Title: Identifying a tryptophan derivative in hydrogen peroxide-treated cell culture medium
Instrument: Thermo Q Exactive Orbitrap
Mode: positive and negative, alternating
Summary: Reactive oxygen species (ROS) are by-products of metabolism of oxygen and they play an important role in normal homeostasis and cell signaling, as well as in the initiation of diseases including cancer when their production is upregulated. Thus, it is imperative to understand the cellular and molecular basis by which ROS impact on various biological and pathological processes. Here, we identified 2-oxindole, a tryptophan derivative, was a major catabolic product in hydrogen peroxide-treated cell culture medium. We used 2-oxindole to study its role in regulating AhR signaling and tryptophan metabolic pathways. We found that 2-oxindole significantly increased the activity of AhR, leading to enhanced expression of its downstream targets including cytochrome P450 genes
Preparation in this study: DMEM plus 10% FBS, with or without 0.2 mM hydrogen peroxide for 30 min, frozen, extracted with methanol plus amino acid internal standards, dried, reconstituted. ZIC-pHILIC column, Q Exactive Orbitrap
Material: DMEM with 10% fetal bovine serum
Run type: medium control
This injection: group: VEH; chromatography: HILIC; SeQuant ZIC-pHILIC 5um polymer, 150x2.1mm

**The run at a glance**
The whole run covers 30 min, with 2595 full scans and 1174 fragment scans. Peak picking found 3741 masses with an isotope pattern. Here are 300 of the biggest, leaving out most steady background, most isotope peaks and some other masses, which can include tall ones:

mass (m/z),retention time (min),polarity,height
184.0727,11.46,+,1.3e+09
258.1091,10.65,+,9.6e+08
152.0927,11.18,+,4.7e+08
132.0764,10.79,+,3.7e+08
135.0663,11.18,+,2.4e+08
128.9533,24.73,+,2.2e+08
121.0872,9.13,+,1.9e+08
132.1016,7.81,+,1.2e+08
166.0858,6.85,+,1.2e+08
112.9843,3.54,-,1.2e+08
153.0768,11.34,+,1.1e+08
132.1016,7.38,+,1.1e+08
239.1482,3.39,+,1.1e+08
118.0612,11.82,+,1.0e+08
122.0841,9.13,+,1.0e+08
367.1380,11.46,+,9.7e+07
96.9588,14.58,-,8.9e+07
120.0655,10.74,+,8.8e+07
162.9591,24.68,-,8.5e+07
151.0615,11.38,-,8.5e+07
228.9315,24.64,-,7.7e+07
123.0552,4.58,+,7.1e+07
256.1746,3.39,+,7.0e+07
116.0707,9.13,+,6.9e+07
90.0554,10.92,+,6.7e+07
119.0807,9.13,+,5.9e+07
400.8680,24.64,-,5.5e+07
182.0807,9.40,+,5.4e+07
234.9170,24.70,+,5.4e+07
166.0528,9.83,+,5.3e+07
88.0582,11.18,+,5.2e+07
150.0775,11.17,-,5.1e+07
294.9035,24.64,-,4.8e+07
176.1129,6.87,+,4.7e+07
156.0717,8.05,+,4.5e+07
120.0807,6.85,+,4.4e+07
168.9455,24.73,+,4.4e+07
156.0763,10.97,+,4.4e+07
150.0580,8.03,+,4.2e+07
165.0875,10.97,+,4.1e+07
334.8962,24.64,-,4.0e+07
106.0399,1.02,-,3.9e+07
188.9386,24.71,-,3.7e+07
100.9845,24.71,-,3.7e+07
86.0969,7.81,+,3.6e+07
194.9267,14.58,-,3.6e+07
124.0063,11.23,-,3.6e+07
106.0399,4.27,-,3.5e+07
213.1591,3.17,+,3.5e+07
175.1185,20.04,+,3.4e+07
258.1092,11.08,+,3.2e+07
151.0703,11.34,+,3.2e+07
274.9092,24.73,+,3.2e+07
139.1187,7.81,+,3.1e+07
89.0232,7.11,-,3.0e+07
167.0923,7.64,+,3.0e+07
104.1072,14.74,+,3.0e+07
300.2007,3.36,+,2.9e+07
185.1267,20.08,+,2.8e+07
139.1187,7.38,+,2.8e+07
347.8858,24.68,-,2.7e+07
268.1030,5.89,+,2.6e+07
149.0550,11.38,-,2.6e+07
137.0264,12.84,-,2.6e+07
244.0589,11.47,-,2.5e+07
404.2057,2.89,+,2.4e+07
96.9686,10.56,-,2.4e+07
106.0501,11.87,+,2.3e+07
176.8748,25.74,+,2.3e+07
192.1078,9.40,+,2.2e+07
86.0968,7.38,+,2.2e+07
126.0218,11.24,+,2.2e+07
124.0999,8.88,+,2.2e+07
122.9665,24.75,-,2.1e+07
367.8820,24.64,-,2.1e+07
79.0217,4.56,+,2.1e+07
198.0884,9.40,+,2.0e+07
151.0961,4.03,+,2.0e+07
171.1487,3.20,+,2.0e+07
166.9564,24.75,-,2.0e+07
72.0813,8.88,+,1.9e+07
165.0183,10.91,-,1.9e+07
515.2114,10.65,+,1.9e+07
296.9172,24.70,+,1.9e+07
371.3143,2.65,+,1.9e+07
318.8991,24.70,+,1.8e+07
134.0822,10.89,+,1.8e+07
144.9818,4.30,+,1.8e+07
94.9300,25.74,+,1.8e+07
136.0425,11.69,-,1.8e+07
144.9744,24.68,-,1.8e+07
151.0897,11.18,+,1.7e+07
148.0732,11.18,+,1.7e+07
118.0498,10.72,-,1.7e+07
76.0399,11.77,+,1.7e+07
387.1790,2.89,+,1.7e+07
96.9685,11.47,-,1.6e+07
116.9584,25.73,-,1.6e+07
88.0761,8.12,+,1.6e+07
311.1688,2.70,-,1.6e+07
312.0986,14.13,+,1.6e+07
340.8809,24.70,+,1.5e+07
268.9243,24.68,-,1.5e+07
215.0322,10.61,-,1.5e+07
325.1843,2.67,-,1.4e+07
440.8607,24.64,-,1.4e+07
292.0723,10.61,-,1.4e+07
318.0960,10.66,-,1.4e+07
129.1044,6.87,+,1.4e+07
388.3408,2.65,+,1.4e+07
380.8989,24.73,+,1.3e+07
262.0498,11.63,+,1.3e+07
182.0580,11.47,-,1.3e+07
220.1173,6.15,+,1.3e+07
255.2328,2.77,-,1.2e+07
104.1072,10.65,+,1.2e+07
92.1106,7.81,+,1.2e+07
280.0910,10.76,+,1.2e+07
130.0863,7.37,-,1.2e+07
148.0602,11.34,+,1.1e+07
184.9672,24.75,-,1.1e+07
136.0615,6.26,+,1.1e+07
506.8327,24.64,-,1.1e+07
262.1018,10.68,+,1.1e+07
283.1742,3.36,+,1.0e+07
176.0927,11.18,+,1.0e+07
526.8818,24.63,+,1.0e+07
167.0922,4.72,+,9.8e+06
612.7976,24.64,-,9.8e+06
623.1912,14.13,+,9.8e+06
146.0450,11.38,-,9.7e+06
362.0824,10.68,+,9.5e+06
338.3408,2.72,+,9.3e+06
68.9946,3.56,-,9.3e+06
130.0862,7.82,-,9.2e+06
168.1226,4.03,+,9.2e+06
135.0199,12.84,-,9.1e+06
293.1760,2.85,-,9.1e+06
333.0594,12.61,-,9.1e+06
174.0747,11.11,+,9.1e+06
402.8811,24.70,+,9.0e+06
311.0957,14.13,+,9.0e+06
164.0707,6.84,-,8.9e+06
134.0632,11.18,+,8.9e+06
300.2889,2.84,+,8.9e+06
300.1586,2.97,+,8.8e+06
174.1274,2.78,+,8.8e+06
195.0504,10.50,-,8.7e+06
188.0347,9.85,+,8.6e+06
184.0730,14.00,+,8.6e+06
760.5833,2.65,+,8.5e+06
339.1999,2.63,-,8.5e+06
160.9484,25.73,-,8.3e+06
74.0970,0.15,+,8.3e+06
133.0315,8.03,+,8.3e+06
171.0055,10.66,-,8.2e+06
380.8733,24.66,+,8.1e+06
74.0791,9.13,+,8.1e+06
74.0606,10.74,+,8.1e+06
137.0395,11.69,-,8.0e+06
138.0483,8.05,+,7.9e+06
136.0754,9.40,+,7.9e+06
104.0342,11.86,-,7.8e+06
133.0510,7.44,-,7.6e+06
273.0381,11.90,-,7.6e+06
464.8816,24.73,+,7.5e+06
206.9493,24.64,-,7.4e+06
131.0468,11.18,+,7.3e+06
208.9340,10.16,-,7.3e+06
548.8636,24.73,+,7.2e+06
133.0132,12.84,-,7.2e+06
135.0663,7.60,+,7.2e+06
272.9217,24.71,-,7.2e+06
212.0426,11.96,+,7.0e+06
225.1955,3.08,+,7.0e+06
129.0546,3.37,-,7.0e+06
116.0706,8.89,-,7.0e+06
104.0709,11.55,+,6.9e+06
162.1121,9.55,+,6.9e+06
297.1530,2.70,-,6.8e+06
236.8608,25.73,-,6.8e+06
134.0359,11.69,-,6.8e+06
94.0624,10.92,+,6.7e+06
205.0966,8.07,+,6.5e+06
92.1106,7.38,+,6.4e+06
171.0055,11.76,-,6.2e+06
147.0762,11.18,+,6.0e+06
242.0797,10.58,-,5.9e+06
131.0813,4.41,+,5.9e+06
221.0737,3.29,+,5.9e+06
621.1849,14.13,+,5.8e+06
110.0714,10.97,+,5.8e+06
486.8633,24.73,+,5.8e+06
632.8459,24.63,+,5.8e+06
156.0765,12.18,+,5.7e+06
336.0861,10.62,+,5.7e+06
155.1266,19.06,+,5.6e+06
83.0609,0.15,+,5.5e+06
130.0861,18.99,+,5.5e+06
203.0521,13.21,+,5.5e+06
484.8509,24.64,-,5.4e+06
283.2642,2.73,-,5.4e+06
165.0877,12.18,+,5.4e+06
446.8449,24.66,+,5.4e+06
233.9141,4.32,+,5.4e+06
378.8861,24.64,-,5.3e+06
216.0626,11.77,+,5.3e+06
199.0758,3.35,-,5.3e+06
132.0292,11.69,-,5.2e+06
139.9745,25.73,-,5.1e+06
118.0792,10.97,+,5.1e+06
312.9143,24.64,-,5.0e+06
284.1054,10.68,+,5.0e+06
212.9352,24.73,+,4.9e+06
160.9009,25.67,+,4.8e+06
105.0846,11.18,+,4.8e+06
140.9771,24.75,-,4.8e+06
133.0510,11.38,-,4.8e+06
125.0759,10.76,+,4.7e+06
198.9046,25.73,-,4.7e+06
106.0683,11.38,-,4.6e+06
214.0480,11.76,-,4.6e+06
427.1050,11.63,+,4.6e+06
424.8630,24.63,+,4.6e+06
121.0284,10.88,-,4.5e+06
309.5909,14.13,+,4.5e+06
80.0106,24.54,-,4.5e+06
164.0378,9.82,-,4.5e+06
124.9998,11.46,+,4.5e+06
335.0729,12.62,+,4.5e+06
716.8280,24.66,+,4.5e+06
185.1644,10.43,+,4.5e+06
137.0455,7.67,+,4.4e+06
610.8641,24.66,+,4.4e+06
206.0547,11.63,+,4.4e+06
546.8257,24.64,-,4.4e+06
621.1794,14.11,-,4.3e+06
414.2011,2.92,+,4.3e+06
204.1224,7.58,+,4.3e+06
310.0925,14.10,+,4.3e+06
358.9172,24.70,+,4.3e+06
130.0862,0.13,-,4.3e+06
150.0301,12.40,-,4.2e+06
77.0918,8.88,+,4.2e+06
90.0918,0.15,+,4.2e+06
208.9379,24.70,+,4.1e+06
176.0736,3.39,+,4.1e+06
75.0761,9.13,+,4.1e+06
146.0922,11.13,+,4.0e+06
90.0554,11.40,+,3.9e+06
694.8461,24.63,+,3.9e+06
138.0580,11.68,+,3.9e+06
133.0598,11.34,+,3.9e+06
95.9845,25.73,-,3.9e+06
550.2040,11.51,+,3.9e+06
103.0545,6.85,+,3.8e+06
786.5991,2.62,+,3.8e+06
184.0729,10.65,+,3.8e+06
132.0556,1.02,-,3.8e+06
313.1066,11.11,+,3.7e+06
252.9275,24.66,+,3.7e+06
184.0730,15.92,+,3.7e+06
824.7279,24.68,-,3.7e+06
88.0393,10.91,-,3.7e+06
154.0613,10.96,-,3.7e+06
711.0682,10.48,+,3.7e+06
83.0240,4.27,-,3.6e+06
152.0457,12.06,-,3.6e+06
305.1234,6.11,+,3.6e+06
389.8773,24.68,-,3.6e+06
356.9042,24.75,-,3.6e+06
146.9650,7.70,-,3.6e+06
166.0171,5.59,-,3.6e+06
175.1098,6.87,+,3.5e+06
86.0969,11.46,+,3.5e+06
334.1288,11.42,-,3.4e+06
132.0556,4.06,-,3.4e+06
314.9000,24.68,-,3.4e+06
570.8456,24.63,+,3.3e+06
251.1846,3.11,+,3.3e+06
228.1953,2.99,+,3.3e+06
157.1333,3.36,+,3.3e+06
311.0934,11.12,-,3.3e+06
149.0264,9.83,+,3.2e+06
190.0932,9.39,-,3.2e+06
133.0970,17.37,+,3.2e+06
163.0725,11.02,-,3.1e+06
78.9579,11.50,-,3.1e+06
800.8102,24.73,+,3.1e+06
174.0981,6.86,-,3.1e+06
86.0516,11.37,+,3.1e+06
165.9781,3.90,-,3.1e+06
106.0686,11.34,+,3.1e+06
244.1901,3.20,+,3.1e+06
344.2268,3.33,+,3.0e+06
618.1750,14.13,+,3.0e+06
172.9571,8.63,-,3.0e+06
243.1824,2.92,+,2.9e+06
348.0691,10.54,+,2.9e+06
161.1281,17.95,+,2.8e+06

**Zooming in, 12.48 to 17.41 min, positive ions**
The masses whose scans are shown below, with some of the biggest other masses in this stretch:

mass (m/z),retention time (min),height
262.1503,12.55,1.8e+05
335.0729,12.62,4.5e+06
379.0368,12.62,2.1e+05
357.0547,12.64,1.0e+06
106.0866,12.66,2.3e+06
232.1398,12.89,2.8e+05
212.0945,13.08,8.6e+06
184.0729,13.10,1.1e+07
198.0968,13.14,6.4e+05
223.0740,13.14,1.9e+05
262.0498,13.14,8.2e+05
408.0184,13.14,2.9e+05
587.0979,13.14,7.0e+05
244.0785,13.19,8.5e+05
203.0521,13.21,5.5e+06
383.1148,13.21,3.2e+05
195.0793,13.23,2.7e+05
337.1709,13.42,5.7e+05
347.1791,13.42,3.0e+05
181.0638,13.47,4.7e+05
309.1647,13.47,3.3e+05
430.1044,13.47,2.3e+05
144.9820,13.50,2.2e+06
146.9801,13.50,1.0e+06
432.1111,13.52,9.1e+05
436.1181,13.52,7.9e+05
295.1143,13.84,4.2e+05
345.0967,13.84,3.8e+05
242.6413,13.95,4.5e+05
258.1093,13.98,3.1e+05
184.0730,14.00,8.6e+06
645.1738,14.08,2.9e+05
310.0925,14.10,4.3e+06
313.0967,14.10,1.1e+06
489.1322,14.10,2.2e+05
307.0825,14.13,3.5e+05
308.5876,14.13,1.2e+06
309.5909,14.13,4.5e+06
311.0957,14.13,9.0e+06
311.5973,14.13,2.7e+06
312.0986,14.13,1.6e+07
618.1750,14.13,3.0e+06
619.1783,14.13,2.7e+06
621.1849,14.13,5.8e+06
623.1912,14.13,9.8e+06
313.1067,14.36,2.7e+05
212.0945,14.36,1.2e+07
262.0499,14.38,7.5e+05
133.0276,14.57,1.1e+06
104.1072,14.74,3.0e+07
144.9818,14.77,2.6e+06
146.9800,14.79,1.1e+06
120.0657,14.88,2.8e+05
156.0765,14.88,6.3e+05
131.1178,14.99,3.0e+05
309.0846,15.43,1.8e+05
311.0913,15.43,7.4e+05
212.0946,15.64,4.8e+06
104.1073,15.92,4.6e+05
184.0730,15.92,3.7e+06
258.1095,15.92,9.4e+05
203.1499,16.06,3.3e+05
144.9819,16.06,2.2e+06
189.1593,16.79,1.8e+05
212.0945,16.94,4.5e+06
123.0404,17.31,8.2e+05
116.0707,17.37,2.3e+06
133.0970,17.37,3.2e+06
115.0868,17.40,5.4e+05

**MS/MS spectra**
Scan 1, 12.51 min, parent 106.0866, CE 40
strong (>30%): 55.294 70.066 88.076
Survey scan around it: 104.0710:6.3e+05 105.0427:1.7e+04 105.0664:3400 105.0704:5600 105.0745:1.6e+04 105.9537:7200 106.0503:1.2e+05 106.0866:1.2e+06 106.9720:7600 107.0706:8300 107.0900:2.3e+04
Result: Likely Diethanolamine, OCCNCCO (C4H11NO2, [M+H]+).
Fragment ions: 88.076: C4H10NO+ (loss of H2O); 70.066: C4H8N+ (loss of 2 H2O)
Ranked candidates for C4H11NO2 [M+H]+: Diethanolamine, OCCNCCO 0.87; other 0.13

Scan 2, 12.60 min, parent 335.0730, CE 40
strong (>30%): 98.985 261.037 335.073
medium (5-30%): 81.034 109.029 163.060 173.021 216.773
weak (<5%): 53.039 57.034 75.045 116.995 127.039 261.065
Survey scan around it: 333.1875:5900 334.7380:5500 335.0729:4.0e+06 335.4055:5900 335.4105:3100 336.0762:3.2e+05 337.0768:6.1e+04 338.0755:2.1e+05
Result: C9H20O11P+; most likely C9H19O11P as [M+H]+. No structure assigned.
Fragment ions: 335.073: C9H20O11P+ precursor; 173.021: C3H10O6P+; 163.060: C6H11O5+; 109.029: C6H5O2+; 98.985: H4O4P+; 81.034: C5H5O+
Ranked candidates for C9H19O11P [M+H]+: Glycerylphosphoinositol, O=P(O)(OCC(O)CO)OC1C(O)C(O)C(O)C(O)C1O 0.39; O=P(O)(OCC(O)CO)OC1OC(CO)C(O)C(O)C1O 0.04; O=P(O)(OC(CO)CO)OC1C(O)C(O)C(O)C(O)C1O (in silico) 0.03; other 0.54

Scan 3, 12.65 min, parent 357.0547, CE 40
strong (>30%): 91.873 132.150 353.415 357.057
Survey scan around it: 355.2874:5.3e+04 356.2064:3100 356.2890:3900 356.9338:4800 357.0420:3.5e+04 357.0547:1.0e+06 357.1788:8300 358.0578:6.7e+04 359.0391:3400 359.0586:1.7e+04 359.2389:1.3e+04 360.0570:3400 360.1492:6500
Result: Elutes with scan 2, and together they fit one molecule, C9H19O11P, as [M+H]+ there and [M+Na]+ here. So this ion is probably C9H19NaO11P+.

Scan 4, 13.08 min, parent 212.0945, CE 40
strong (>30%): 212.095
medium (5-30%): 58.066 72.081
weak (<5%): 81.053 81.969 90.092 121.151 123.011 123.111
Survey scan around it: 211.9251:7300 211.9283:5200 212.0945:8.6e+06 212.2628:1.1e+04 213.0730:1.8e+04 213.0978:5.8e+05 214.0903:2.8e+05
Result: [M+H]+ of C7H17NO4S; a weak lead is C[N+](C)(CCO)CCCS(=O)(=O)[O-] or something close to it. Likely class: Organic sulfonic acids and derivatives.
Fragment ions: 212.095: C7H18NO4S+ precursor; 123.011: C3H7O3S+ (loss of C4H11NO); 90.092: C4H12NO+; 72.081: C4H10N+; 58.066: C3H8N+
Ranked candidates for C7H17NO4S [M+H]+: C[N+](C)(CCO)CCCS(=O)(=O)[O-] 0.40; other 0.60

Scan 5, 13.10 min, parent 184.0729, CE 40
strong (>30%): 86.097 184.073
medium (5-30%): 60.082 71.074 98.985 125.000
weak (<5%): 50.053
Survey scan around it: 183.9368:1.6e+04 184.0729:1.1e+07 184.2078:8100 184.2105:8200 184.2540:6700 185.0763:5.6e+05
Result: The ion is C5H15NO4P+.
Fragment ions: 184.073: C5H15NO4P+ precursor; 125.000: C2H6O4P+ (loss of C3H9N); 98.985: H4O4P+ (loss of C5H11N); 86.097: C5H12N+ (loss of H3PO4); 60.082: C3H10N+

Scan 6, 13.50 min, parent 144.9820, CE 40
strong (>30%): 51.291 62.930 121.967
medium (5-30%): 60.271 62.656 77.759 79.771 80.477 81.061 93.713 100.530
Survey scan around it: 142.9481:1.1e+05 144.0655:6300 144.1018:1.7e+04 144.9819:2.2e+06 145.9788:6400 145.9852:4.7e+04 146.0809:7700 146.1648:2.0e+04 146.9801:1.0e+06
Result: Reads as inorganic or metal-containing ion. This scan alone may not settle the call.

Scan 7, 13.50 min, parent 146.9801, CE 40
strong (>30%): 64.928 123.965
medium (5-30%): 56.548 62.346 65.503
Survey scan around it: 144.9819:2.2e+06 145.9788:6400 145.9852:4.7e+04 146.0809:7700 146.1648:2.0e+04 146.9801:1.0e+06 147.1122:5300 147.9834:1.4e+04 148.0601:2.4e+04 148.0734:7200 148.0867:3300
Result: Reads as inorganic or metal-containing ion.

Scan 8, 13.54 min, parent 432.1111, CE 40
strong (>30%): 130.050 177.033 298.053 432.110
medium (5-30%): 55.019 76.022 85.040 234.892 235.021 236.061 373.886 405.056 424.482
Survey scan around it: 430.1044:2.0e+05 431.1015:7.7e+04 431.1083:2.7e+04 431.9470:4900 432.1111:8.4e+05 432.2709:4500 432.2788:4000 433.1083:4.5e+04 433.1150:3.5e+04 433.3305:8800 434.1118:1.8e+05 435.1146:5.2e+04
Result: No annotation.

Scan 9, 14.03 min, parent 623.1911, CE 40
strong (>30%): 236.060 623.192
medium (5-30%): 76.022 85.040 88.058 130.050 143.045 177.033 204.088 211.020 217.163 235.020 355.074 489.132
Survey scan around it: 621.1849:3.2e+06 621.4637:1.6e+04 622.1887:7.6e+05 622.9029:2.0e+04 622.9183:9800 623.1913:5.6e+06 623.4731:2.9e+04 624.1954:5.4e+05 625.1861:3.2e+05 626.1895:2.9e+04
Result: Unknown.

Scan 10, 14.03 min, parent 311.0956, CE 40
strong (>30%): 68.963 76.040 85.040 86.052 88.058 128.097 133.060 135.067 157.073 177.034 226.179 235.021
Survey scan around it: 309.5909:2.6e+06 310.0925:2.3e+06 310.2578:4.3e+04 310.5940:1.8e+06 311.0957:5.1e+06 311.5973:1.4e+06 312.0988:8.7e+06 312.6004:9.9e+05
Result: Reads as multiply charged ion. Another ion of the same compound would help confirm this.

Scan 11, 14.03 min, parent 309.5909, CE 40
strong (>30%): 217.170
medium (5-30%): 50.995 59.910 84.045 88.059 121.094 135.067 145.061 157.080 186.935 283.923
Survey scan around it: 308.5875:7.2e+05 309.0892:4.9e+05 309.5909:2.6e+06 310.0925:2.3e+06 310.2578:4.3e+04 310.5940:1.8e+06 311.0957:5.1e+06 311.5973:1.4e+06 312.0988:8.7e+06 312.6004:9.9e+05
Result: Unassigned. The spectrum may be mixed.

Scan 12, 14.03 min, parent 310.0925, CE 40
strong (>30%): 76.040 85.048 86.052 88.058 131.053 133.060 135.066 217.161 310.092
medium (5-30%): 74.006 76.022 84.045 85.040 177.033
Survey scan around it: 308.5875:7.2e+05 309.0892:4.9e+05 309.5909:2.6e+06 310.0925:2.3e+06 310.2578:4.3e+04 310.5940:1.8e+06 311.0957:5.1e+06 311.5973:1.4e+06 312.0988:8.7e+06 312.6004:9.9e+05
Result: Unassigned. The spectrum may be mixed.

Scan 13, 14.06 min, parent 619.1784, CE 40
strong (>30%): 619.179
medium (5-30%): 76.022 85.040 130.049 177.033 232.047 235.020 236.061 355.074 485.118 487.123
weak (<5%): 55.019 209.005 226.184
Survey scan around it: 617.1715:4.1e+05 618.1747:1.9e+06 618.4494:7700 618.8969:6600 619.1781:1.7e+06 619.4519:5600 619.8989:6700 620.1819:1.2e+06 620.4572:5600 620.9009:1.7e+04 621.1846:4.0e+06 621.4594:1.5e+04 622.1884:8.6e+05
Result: Unassigned.

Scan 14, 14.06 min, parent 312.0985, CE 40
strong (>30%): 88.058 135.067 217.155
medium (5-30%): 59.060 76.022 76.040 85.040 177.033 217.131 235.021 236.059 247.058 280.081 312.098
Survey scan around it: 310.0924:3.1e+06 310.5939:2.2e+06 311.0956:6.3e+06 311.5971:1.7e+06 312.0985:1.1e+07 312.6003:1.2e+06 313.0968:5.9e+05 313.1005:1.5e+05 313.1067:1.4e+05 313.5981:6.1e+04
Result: Unassigned.

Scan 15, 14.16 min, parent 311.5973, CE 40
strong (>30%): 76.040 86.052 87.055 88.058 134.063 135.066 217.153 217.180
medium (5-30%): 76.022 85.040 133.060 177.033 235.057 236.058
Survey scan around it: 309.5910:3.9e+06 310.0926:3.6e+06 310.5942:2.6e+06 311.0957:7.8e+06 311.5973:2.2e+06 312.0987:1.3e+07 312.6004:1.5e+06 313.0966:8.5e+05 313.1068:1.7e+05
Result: Not annotated. The spectrum may be mixed.

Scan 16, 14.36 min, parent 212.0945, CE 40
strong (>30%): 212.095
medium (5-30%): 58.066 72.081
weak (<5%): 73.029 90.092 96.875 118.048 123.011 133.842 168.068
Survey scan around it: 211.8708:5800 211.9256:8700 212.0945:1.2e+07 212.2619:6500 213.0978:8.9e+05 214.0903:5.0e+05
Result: [M+H]+ of C7H17NO4S; a weak lead is C[N+](C)(CCO)CCCS(=O)(=O)[O-] or something close to it.
Fragment ions: 212.095: C7H18NO4S+ precursor; 123.011: C3H7O3S+ (loss of C4H11NO); 90.092: C4H12NO+; 73.029: C3H5O2+; 72.081: C4H10N+; 58.066: C3H8N+
Ranked candidates for C7H17NO4S [M+H]+: C[N+](C)(CCO)CCCS(=O)(=O)[O-] 0.40; other 0.60

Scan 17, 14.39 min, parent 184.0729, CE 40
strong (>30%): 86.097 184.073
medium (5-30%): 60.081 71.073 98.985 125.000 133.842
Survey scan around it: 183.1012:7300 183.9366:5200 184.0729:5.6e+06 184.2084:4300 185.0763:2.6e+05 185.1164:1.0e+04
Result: The ion is C5H15NO4P+.
Fragment ions: 184.073: C5H15NO4P+ precursor; 125.000: C2H6O4P+ (loss of C3H9N); 98.985: H4O4P+ (loss of C5H11N); 86.097: C5H12N+ (loss of H3PO4); 60.081: C3H10N+

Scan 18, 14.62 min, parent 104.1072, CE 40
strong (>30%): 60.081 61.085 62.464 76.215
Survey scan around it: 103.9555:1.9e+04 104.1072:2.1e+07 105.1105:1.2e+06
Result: Likely Choline, C[N+](C)(C)CCO (C5H14NO, [M]+). Some main peaks are unassigned, so the spectrum may be mixed.

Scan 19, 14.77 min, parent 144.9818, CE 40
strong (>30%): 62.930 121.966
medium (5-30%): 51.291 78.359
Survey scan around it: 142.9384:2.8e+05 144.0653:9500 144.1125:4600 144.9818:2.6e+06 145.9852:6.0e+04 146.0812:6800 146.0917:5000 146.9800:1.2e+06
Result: Reads as inorganic or metal-containing ion.

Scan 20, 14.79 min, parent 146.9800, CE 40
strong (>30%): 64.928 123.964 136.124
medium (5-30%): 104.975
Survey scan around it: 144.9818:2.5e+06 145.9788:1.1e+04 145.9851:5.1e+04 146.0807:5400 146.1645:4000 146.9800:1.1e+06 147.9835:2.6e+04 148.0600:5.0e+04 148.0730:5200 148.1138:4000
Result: Reads as inorganic or metal-containing ion.

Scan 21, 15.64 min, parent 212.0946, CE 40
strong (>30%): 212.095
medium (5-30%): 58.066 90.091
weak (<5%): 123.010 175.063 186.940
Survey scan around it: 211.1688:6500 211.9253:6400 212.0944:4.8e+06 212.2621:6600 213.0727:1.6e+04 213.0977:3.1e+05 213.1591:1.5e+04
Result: [M+H]+ of C7H17NO4S; best candidate, uncertain: C[N+](C)(CCO)CCCS(=O)(=O)[O-]. This scan alone may not settle the call.
Fragment ions: 212.095: C7H18NO4S+ precursor; 90.091: C4H12NO+; 58.066: C3H8N+
Ranked candidates for C7H17NO4S [M+H]+: C[N+](C)(CCO)CCCS(=O)(=O)[O-] 0.54; 1-[2-(dimethylamino)ethoxy]ethyl methanesulfonate, CC(OCCN(C)C)OS(C)(=O)=O 0.04; other 0.42

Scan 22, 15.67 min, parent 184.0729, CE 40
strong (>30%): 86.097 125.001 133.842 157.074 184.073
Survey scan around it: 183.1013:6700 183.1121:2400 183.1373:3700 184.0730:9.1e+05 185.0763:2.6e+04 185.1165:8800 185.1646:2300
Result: The ion is C5H15NO4P+.
Fragment ions: 184.073: C5H15NO4P+ precursor; 125.001: C2H6O4P+ (loss of C3H9N); 86.097: C5H12N+ (loss of H3PO4)

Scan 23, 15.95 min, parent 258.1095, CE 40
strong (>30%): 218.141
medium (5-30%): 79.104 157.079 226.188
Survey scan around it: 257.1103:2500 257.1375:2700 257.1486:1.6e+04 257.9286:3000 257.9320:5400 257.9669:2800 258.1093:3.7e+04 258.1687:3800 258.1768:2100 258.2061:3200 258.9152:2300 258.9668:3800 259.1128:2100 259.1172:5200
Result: Best ion formula, uncertain: C8H21NO6P+. Some main peaks are unassigned, so the spectrum may be mixed.

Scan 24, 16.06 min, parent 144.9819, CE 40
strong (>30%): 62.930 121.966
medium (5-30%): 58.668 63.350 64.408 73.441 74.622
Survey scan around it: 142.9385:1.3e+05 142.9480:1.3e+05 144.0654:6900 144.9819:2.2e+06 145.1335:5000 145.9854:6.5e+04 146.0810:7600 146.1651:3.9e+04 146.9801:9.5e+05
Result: Reads as inorganic or metal-containing ion.

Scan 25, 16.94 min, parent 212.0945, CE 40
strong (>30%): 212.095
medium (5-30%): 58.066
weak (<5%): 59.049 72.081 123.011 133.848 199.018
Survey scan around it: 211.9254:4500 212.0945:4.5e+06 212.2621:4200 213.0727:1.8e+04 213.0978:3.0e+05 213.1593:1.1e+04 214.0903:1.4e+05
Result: Best ion formula, uncertain: C7H18NO4S+.
Fragment ions: 212.095: C7H18NO4S+ precursor; 123.011: C3H7O3S+ (loss of C4H11NO); 72.081: C4H10N+; 59.049: C3H7O+; 58.066: C3H8N+
Ranked candidates for C7H17NO4S [M+H]+: C[N+](C)(CCO)CCCS(=O)(=O)[O-] 0.38; other 0.62

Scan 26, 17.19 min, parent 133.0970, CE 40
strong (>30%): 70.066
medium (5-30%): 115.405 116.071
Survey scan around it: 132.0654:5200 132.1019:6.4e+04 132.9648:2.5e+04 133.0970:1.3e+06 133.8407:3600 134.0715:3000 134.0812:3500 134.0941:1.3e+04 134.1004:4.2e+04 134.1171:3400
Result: [M+H]+ of C5H12N2O2; best candidate, uncertain: Ornithine, NCCCC(N)C(=O)O. Likely class: Carboxylic acids and derivatives.
Fragment ions: 116.071: C5H10NO2+ (loss of NH3); 70.066: C4H8N+ (loss of CH5NO2)
Ranked candidates for C5H12N2O2 [M+H]+: Ornithine, NCCCC(N)C(=O)O 0.67; other 0.33

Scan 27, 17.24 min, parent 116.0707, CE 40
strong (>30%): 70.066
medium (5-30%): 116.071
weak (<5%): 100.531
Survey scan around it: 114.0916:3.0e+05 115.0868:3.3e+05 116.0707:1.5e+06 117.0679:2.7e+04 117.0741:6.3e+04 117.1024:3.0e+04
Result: Comes out with scan 26, and the two masses fit one molecule, C5H12N2O2, as [M+H]+ there and [M+H-NH3]+ here. The ion is then C5H10NO2+.
Fragment ions: 116.071: C5H10NO2+ precursor; 70.066: C4H8N+ (loss of CH2O2)

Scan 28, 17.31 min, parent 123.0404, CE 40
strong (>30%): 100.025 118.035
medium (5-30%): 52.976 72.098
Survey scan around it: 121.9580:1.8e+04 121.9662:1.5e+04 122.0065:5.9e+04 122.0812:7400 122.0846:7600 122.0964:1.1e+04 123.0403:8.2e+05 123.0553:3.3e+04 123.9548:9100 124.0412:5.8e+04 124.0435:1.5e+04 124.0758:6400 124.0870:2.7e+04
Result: Likely magnesium adduct ion: MgC4H7N2O+. This scan alone may not settle the call.

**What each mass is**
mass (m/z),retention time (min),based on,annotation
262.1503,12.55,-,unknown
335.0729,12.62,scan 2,probably C9H19O11P [M+H]+
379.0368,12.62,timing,probably [M+2Na-H]+ of the molecule that gives 335.0729 (C9H19O11P)
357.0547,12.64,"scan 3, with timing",probably [M+Na]+ of the molecule that gives 335.0729 (C9H19O11P)
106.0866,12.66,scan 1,"likely Diethanolamine, C4H11NO2 [M+H]+, usually a lab contaminant"
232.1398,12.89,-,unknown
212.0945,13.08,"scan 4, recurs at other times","tentatively C[N+](C)(CCO)CCCS(=O)(=O)[O-] or an isomer, C7H17NO4S [M+H]+, usually a lab contaminant (perhaps background, or a peak's tail)"
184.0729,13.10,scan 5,C5H15NO4P+
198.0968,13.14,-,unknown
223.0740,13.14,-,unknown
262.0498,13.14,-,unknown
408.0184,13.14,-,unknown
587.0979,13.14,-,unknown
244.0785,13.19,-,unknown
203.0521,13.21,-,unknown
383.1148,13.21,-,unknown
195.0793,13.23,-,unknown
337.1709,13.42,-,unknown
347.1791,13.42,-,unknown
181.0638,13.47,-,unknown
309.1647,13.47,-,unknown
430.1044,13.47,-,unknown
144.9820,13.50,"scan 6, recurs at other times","probably an inorganic or metal-containing ion (perhaps background, or a peak's tail)"
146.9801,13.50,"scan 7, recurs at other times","probably an inorganic or metal-containing ion (perhaps background, or a peak's tail)"
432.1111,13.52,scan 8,unknown
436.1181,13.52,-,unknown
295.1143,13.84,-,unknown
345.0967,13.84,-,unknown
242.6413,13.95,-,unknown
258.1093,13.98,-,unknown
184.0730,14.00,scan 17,C5H15NO4P+
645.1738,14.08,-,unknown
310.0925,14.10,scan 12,unknown
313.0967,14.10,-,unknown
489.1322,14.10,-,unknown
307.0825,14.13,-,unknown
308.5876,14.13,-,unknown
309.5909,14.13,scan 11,unknown
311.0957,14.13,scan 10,probably a multiply charged ion
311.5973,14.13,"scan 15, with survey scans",probably an isotope peak of 311.0957
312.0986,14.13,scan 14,unknown
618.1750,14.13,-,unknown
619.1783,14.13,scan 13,unknown
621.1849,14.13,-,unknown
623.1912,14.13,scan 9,unknown
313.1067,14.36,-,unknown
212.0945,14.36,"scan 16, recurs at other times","tentatively C[N+](C)(CCO)CCCS(=O)(=O)[O-] or an isomer, C7H17NO4S [M+H]+, usually a lab contaminant (perhaps background, or a peak's tail)"
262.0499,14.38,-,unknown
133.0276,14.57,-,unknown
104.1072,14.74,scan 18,"likely Choline, C5H14NO [M]+ (the spectrum may be mixed)"
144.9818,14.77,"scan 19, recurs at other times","probably an inorganic or metal-containing ion (perhaps background, or a peak's tail)"
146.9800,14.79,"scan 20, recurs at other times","probably an inorganic or metal-containing ion (perhaps background, or a peak's tail)"
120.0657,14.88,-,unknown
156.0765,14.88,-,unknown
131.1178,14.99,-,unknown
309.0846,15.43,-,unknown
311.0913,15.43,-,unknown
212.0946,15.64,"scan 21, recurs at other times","tentatively C[N+](C)(CCO)CCCS(=O)(=O)[O-], C7H17NO4S [M+H]+, usually a lab contaminant (perhaps background, or a peak's tail)"
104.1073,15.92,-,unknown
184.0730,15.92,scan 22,C5H15NO4P+
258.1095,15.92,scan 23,tentatively C8H21NO6P+ (the spectrum may be mixed)
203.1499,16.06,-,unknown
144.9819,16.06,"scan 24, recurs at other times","probably an inorganic or metal-containing ion (perhaps background, or a peak's tail)"
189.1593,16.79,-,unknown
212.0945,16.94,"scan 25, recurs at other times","tentatively C7H18NO4S+ (perhaps background, or a peak's tail)"
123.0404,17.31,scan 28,probably a magnesium adduct ion
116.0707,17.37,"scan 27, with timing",probably [M+H-NH3]+ of the molecule that gives 133.0970 (tentatively Ornithine)
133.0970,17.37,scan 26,"tentatively Ornithine, C5H12N2O2 [M+H]+"
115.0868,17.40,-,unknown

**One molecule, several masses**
- At 12.62 min, 3 masses probably come from one molecule, C9H19O11P: 335.0729 [M+H]+, 357.0547 [M+Na]+ and 379.0368 [M+2Na-H]+.
- At 17.37 min, 2 masses probably come from one molecule, tentatively Ornithine (C5H12N2O2): 133.0970 [M+H]+ and 116.0707 [M+H-NH3]+.